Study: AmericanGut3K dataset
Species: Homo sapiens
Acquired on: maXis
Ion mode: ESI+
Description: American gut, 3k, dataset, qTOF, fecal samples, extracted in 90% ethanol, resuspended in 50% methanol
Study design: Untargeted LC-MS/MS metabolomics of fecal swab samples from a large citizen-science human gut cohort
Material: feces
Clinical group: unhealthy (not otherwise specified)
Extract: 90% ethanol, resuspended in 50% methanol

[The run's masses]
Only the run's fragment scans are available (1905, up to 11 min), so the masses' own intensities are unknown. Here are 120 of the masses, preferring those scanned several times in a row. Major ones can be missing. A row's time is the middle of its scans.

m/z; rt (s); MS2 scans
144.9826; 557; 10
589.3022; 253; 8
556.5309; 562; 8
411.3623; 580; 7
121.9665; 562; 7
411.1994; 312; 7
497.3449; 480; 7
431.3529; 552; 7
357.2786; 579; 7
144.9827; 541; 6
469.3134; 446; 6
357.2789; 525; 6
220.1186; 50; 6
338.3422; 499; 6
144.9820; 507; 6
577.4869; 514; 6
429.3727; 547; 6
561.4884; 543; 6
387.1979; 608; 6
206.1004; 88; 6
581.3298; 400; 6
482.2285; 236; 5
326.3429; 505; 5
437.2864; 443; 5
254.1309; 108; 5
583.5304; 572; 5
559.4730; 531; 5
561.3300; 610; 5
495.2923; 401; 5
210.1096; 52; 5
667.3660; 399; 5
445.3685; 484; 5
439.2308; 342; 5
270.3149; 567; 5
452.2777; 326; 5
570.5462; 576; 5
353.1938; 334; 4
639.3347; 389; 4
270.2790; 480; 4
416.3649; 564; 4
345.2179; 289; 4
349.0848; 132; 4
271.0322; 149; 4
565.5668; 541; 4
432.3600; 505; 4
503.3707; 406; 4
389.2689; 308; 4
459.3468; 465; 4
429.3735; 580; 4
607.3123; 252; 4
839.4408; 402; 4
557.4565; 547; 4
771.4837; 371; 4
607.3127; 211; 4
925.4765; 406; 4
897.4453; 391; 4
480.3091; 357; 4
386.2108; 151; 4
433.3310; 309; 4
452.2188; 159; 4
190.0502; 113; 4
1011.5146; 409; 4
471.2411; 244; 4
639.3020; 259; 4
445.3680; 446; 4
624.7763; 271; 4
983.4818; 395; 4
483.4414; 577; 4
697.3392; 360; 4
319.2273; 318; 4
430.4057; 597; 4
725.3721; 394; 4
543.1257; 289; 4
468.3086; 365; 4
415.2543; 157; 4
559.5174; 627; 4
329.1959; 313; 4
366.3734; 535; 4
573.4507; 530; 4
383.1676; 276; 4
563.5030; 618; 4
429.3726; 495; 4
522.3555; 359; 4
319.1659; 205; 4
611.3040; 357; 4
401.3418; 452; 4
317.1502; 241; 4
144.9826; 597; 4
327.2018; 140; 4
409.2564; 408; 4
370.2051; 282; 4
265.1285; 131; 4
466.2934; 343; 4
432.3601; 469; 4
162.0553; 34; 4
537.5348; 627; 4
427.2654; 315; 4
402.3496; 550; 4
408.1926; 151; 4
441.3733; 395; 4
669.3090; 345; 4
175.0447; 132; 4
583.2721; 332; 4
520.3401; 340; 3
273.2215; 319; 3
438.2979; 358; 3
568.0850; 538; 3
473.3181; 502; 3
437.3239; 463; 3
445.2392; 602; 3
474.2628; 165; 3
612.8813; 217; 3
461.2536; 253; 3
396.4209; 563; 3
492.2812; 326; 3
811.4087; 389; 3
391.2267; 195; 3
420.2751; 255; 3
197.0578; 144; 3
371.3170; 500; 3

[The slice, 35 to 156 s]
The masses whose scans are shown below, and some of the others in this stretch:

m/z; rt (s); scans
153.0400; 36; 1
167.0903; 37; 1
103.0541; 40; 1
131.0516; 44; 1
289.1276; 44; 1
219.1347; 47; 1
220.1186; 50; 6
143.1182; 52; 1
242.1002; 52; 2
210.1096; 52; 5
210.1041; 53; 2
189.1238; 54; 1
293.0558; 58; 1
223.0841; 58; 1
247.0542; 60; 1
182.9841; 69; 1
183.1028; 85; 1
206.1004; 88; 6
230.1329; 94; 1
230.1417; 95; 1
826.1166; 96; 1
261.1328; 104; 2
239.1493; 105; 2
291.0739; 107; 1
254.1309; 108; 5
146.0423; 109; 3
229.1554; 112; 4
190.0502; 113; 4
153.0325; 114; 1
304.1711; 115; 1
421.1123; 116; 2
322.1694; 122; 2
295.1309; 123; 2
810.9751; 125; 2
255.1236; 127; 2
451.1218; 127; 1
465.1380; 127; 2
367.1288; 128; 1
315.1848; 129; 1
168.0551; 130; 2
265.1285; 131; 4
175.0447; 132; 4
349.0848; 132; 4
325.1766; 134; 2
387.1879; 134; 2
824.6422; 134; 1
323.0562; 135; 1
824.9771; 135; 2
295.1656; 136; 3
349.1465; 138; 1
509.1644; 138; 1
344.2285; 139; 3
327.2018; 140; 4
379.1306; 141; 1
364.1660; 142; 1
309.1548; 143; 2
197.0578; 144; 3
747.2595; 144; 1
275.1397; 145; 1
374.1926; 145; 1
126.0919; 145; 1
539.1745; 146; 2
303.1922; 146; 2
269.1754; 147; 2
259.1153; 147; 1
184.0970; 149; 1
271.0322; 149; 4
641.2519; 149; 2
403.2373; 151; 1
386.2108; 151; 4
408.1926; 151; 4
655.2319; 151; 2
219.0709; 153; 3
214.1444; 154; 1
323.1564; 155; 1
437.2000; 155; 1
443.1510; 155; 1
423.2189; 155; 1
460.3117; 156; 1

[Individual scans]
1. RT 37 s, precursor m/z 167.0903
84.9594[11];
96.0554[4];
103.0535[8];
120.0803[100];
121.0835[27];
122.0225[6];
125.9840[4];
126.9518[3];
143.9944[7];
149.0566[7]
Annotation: Likely Phenylalanine, NC(Cc1ccccc1)C(=O)O (C9H11NO2, [M+H]+). What was isolated is the M+1 isotope of that ion. Confidence 0.72.

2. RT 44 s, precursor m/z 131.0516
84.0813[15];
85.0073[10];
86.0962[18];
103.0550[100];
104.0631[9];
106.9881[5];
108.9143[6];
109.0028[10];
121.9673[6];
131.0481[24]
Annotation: Low-mass fragments fit 103.0550 C8H7+, 84.0813 C5H10N+.

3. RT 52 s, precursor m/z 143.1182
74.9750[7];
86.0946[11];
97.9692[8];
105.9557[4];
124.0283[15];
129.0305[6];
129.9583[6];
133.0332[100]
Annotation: Ion formula probably C7H15N2O+. Some main peaks are unassigned, so the spectrum may be mixed.

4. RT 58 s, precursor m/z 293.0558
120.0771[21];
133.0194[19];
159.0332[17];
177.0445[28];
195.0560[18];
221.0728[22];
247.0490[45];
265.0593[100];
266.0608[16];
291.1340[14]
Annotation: Ion formula probably C16H9N2O4+. Confidence 0.83.
Peak assignments:
265.0593 = C15H9N2O3+ (loss of CO)
195.0560 = C12H7N2O+ (loss of C4H2O3)

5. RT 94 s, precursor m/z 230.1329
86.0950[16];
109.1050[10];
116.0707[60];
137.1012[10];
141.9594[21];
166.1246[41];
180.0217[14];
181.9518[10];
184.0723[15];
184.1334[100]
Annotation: Not annotated.

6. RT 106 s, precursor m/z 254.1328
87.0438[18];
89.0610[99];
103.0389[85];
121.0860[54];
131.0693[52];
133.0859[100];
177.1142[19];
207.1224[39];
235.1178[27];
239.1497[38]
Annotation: Low-mass fragments fit 121.0860 C5H13O3+, 103.0389 C4H7O3+, 87.0438 C4H7O2+.

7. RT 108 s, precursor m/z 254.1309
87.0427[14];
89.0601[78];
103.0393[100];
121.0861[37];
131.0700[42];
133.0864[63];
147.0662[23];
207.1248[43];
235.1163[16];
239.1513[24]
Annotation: No confident match or formula.

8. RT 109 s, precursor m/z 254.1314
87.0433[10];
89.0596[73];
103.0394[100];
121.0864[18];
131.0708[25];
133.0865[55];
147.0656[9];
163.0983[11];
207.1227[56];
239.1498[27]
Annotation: Unassigned.

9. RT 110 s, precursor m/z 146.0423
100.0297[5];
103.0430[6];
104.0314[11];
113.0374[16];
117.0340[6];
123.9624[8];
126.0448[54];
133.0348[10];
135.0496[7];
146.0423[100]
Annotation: Precursor loses C2H2O to 104.0314.

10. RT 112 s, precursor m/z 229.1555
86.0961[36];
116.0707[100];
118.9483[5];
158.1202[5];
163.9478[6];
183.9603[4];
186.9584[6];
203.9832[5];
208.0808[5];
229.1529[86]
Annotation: Likely formula C11H20N2O3 ([M+H]+, ion C11H21N2O3+). Confidence 0.92. Class: Carboxylic acids and derivatives. A better scan would help confirm this.
Peak assignments:
229.1529 = C11H21N2O3+ precursor
116.0707 = C5H10NO2+
86.0961 = C5H12N+
Structure candidates for C11H20N2O3 [M+H]+, most likely first:
Leucylproline, CC(C)CC(N)C(=O)N1CCCC1C(=O)O, p=0.11
H-Ile-Pro-OH, CCC(C)C(N)C(=O)N1CCCC1C(=O)O, p=0.10
none of these, p=0.79

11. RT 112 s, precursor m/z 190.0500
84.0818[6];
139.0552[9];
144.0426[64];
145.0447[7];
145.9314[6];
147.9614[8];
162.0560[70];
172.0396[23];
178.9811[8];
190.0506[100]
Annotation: Ion formula C10H8NO3+; adduct and structure open. A better scan would help confirm this.

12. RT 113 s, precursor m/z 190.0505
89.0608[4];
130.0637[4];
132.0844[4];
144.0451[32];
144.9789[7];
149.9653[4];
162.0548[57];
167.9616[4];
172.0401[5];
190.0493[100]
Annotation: Likely Kynurenic acid, O=C(O)c1cc(=O)c2ccccc2[nH]1 (C10H7NO3, [M+H]+). Confidence 0.82. Class: Quinolines and derivatives. A better scan would help confirm this.
Peak assignments:
190.0493 = C10H8NO3+ precursor
162.0548 = C9H8NO2+ (loss of CO)
144.0451 = C9H6NO+ (loss of CH2O2)
Structure candidates for C10H7NO3 [M+H]+, most likely first:
Kynurenic acid, O=C(O)c1cc(=O)c2ccccc2[nH]1, p=0.82
none of these, p=0.18

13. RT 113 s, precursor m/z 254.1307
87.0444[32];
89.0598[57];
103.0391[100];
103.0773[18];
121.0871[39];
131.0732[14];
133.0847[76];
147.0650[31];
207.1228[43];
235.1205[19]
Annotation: No confident match or formula.

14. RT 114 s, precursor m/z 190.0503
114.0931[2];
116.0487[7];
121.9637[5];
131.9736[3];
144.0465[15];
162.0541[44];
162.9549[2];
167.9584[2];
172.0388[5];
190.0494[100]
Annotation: Likely formula C10H7NO3 ([M+H]+, ion C10H8NO3+). A better scan would help confirm this. Confidence 0.83.
Peak assignments:
190.0494 = C10H8NO3+ precursor
172.0388 = C10H6NO2+ (loss of H2O)
162.0541 = C9H8NO2+ (loss of CO)
116.0487 = C8H6N+ (loss of C2H2O3)
Structure candidates for C10H7NO3 [M+H]+, most likely first:
Kynurenic acid, O=C(O)c1cc(=O)c2ccccc2[nH]1, p=0.30
8-hydroxy-2-quinolinecarboxylic acid, O=C(O)c1ccc2cccc(O)c2n1, p=0.07
none of these, p=0.63

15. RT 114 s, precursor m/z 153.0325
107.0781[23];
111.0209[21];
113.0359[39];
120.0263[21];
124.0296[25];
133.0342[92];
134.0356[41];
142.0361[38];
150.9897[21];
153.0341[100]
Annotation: Precursor loses C2H2O to 111.0209.

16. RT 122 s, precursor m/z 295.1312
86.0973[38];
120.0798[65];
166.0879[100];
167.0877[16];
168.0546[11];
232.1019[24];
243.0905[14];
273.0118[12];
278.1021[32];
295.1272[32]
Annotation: Precursor loses C5H7NO3 to 166.0879. Low-mass fragments fit 120.0798 C8H10N+.

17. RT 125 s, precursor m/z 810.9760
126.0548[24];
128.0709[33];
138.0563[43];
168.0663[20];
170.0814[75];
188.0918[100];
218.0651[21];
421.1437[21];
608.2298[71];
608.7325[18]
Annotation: Low-mass fragments fit 170.0814 C8H12NO3+, 128.0709 C6H10NO2+.

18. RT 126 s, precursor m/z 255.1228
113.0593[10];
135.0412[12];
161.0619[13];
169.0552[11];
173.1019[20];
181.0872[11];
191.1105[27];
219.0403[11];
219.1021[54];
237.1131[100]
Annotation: Likely formula C13H18O5 ([M+H]+, ion C13H19O5+). Confidence 0.84.
Peak assignments:
237.1131 = C13H17O4+ (loss of H2O)
219.1021 = C13H15O3+ (loss of 2 H2O)
113.0593 = C6H9O2+

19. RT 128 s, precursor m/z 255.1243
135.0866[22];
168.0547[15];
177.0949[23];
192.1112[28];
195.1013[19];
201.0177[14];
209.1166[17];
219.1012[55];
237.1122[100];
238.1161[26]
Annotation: Ion formula probably C13H19O5+. A better scan would help confirm this.

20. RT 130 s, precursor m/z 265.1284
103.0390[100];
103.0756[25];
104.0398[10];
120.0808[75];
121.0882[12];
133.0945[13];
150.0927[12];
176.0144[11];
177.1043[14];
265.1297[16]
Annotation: Precursor loses C6H10O5 to 103.0756. Low-mass fragments fit 120.0808 C8H10N+, 103.0756 C5H11O2+, 103.0390 C4H7O3+.

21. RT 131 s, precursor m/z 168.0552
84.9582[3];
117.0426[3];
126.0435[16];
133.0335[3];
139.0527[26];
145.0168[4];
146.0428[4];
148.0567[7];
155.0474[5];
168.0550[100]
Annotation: Precursor loses C2H2O to 126.0435.

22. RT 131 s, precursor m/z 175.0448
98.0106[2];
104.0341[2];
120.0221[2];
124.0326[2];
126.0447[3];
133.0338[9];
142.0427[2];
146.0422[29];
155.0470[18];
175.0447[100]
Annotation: Precursor loses C2H2O to 133.0338. Low-mass fragments fit 104.0341 C3H6NO3+.

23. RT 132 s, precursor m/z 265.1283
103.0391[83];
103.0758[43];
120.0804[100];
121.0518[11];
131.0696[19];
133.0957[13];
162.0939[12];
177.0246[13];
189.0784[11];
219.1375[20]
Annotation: Precursor loses C6H10O5 to 103.0758. Low-mass fragments fit 120.0804 C8H10N+, 103.0758 C5H11O2+, 103.0391 C4H7O3+. Ranked ion formulas (unconfirmed): C12H17N4O3+, score 0.09.

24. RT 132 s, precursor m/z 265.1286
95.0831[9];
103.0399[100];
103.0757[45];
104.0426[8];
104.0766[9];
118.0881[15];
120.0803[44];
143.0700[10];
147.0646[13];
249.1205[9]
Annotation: Precursor loses C6H10O5 to 103.0757. Low-mass fragments fit 120.0803 C8H10N+, 103.0757 C5H11O2+.

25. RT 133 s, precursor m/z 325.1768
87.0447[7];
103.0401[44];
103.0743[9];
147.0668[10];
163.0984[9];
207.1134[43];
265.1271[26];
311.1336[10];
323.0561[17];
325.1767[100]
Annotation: Ion formula probably C16H25N2O5+. A better scan would help confirm this.

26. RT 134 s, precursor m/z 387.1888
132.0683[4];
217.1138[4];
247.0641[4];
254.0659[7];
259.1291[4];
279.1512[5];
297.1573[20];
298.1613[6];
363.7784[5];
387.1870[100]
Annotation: Ion formula probably C16H27N4O7+. A better scan would help confirm this.

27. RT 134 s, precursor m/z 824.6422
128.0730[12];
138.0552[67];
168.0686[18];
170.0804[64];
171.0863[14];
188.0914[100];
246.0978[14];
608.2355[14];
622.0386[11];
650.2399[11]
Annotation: Low-mass fragments fit 138.0552 C7H8NO2+.

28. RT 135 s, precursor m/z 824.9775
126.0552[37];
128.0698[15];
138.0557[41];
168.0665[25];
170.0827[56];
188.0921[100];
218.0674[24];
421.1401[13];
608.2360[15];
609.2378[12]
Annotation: Low-mass fragments fit 138.0557 C7H8NO2+, 126.0552 C6H8NO2+.

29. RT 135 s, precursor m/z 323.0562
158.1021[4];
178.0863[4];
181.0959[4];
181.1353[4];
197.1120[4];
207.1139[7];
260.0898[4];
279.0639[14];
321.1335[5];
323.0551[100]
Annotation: No annotation.

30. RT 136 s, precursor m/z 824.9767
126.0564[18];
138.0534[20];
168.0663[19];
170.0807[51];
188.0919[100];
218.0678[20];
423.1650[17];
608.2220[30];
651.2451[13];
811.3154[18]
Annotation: No confident match or formula.

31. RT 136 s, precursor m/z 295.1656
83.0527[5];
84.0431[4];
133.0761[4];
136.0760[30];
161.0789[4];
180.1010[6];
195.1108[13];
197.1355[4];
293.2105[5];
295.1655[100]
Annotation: Ion formula C15H23N2O4+; adduct and structure open. A better scan would help confirm this.

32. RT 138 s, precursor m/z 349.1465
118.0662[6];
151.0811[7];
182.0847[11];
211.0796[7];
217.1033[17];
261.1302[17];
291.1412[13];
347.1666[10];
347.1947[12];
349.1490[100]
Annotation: Precursor loses C5H8O4 to 217.1033.

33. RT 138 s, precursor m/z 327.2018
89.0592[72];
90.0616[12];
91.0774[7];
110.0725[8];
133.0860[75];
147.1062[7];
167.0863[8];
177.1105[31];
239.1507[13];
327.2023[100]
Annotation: Likely heptaethylene glycol, OCCOCCOCCOCCOCCOCCOCCO (C14H30O8, [M+H]+). Confidence 0.78. Class: Organooxygen compounds.
Peak assignments:
327.2023 = C14H31O8+ precursor
89.0592 = C4H9O2+
Structure candidates for C14H30O8 [M+H]+, most likely first:
heptaethylene glycol, OCCOCCOCCOCCOCCOCCOCCO, p=0.78
none of these, p=0.22

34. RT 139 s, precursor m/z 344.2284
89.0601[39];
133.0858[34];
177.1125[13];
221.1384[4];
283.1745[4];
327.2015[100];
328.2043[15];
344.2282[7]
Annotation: Comes out with scan 33, and the two masses fit one molecule, C14H30O8, as [M+H]+ there and [M+NH4]+ here. [M+NH4]+ of C14H30O8: heptaethylene glycol, OCCOCCOCCOCCOCCOCCOCCO. Confidence 0.97. Class: Organooxygen compounds.
Peak assignments:
344.2282 = C14H34NO8+ precursor
327.2015 = C14H31O8+ (loss of NH3)
177.1125 = C8H17O4+
89.0601 = C4H9O2+
Structure candidates for C14H30O8 [M+NH4]+, most likely first:
heptaethylene glycol, OCCOCCOCCOCCOCCOCCOCCO, p=0.97
none of these, p=0.03

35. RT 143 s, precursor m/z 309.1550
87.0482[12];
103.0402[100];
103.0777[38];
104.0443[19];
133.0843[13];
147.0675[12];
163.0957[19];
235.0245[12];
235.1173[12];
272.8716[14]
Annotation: Ion formula probably C13H25O8+. A better scan would help confirm this. Some main peaks are unassigned, so the spectrum may be mixed.

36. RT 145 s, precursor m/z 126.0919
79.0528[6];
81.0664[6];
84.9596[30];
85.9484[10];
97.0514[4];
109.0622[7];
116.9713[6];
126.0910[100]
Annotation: Ion formula probably C7H12NO+. A better scan would help confirm this.

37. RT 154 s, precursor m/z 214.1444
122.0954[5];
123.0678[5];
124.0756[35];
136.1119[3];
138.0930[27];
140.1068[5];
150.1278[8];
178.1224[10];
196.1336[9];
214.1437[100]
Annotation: Likely formula C11H19NO3 ([M+H]+, ion C11H20NO3+). Confidence 0.92.
Peak assignments:
214.1437 = C11H20NO3+ precursor
196.1336 = C11H18NO2+ (loss of H2O)
178.1224 = C11H16NO+ (loss of 2 H2O)
150.1278 = C10H16N+ (loss of CH2O2 + H2O)
140.1068 = C8H14NO+ (loss of C3H6O2)
136.1119 = C9H14N+ (loss of C2H6O3)
124.0756 = C7H10NO+ (loss of C4H10O2)
123.0678 = C7H9NO+•
122.0954 = C8H12N+ (loss of C3H8O3)

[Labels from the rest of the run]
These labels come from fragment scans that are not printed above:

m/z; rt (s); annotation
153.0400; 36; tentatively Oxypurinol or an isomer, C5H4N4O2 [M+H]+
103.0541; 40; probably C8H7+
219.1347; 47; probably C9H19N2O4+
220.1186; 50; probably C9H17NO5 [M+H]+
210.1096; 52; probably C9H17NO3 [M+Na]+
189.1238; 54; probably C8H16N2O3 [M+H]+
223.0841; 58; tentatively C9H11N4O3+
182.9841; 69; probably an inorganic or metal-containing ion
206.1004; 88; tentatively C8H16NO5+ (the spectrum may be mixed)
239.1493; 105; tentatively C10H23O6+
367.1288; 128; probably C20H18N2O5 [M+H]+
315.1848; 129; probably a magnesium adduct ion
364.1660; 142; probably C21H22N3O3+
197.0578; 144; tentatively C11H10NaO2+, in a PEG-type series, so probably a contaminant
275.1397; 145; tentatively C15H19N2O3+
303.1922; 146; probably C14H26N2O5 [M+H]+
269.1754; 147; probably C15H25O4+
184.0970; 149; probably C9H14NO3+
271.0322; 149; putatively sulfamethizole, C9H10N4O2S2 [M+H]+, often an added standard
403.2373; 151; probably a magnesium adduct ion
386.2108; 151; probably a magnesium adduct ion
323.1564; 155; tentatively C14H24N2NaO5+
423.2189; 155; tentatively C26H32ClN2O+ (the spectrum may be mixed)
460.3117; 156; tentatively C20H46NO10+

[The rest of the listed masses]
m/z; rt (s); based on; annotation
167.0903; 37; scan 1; perhaps an isotope peak of C9H12NO2+
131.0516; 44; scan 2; not assigned
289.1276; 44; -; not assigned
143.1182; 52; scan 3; tentatively C7H15N2O+ (the spectrum may be mixed)
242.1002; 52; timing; probably [M+Na]+ of the molecule that gives 220.1186 (C9H17NO5)
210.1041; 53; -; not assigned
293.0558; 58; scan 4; tentatively C16H9N2O4+
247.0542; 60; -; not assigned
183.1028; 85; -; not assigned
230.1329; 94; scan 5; not assigned
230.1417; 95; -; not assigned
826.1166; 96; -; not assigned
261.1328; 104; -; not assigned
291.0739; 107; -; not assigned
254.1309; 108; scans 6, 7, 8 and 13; not assigned
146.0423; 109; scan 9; not assigned
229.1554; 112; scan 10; probably C11H20N2O3 [M+H]+
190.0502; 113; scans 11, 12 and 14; likely Kynurenic acid, C10H7NO3 [M+H]+
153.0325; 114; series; likely an ethoxylated polymer, in a series with steps of C2H4O
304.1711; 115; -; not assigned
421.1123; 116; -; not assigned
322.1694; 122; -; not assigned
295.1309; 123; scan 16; not assigned
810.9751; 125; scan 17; not assigned
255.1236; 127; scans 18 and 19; probably C13H18O5 [M+H]+
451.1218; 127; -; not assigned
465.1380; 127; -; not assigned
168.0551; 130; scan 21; not assigned
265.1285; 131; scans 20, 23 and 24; not assigned
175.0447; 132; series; likely an ethoxylated polymer, in a series with steps of C2H4O
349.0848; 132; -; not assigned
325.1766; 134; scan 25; tentatively C16H25N2O5+
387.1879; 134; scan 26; tentatively C16H27N4O7+
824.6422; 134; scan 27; not assigned
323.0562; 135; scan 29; not assigned
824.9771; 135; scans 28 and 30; not assigned
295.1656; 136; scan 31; probably C15H23N2O4+
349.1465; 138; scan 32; not assigned
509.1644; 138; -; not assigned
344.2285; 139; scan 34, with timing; probably [M+NH4]+ of the molecule that gives 327.2018 (likely heptaethylene glycol), usually a lab contaminant
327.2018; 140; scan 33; likely heptaethylene glycol, C14H30O8 [M+H]+, usually a lab contaminant
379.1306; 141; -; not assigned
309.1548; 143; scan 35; tentatively C13H25O8+ (the spectrum may be mixed)
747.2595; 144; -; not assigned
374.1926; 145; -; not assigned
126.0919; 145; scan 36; tentatively C7H12NO+
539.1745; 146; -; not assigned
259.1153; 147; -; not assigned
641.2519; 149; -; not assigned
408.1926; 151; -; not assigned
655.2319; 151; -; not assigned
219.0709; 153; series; likely an ethoxylated polymer, in a series with steps of C2H4O
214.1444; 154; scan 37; probably C11H19NO3 [M+H]+
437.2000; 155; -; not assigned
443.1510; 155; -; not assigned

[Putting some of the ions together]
- At 50 s, 2 masses probably come from one molecule, C9H17NO5: 220.1186 [M+H]+ and 242.1002 [M+Na]+.
- At 140 s, 2 masses probably come from one molecule, likely heptaethylene glycol (C14H30O8), usually a lab contaminant: 327.2018 [M+H]+ and 344.2285 [M+NH4]+.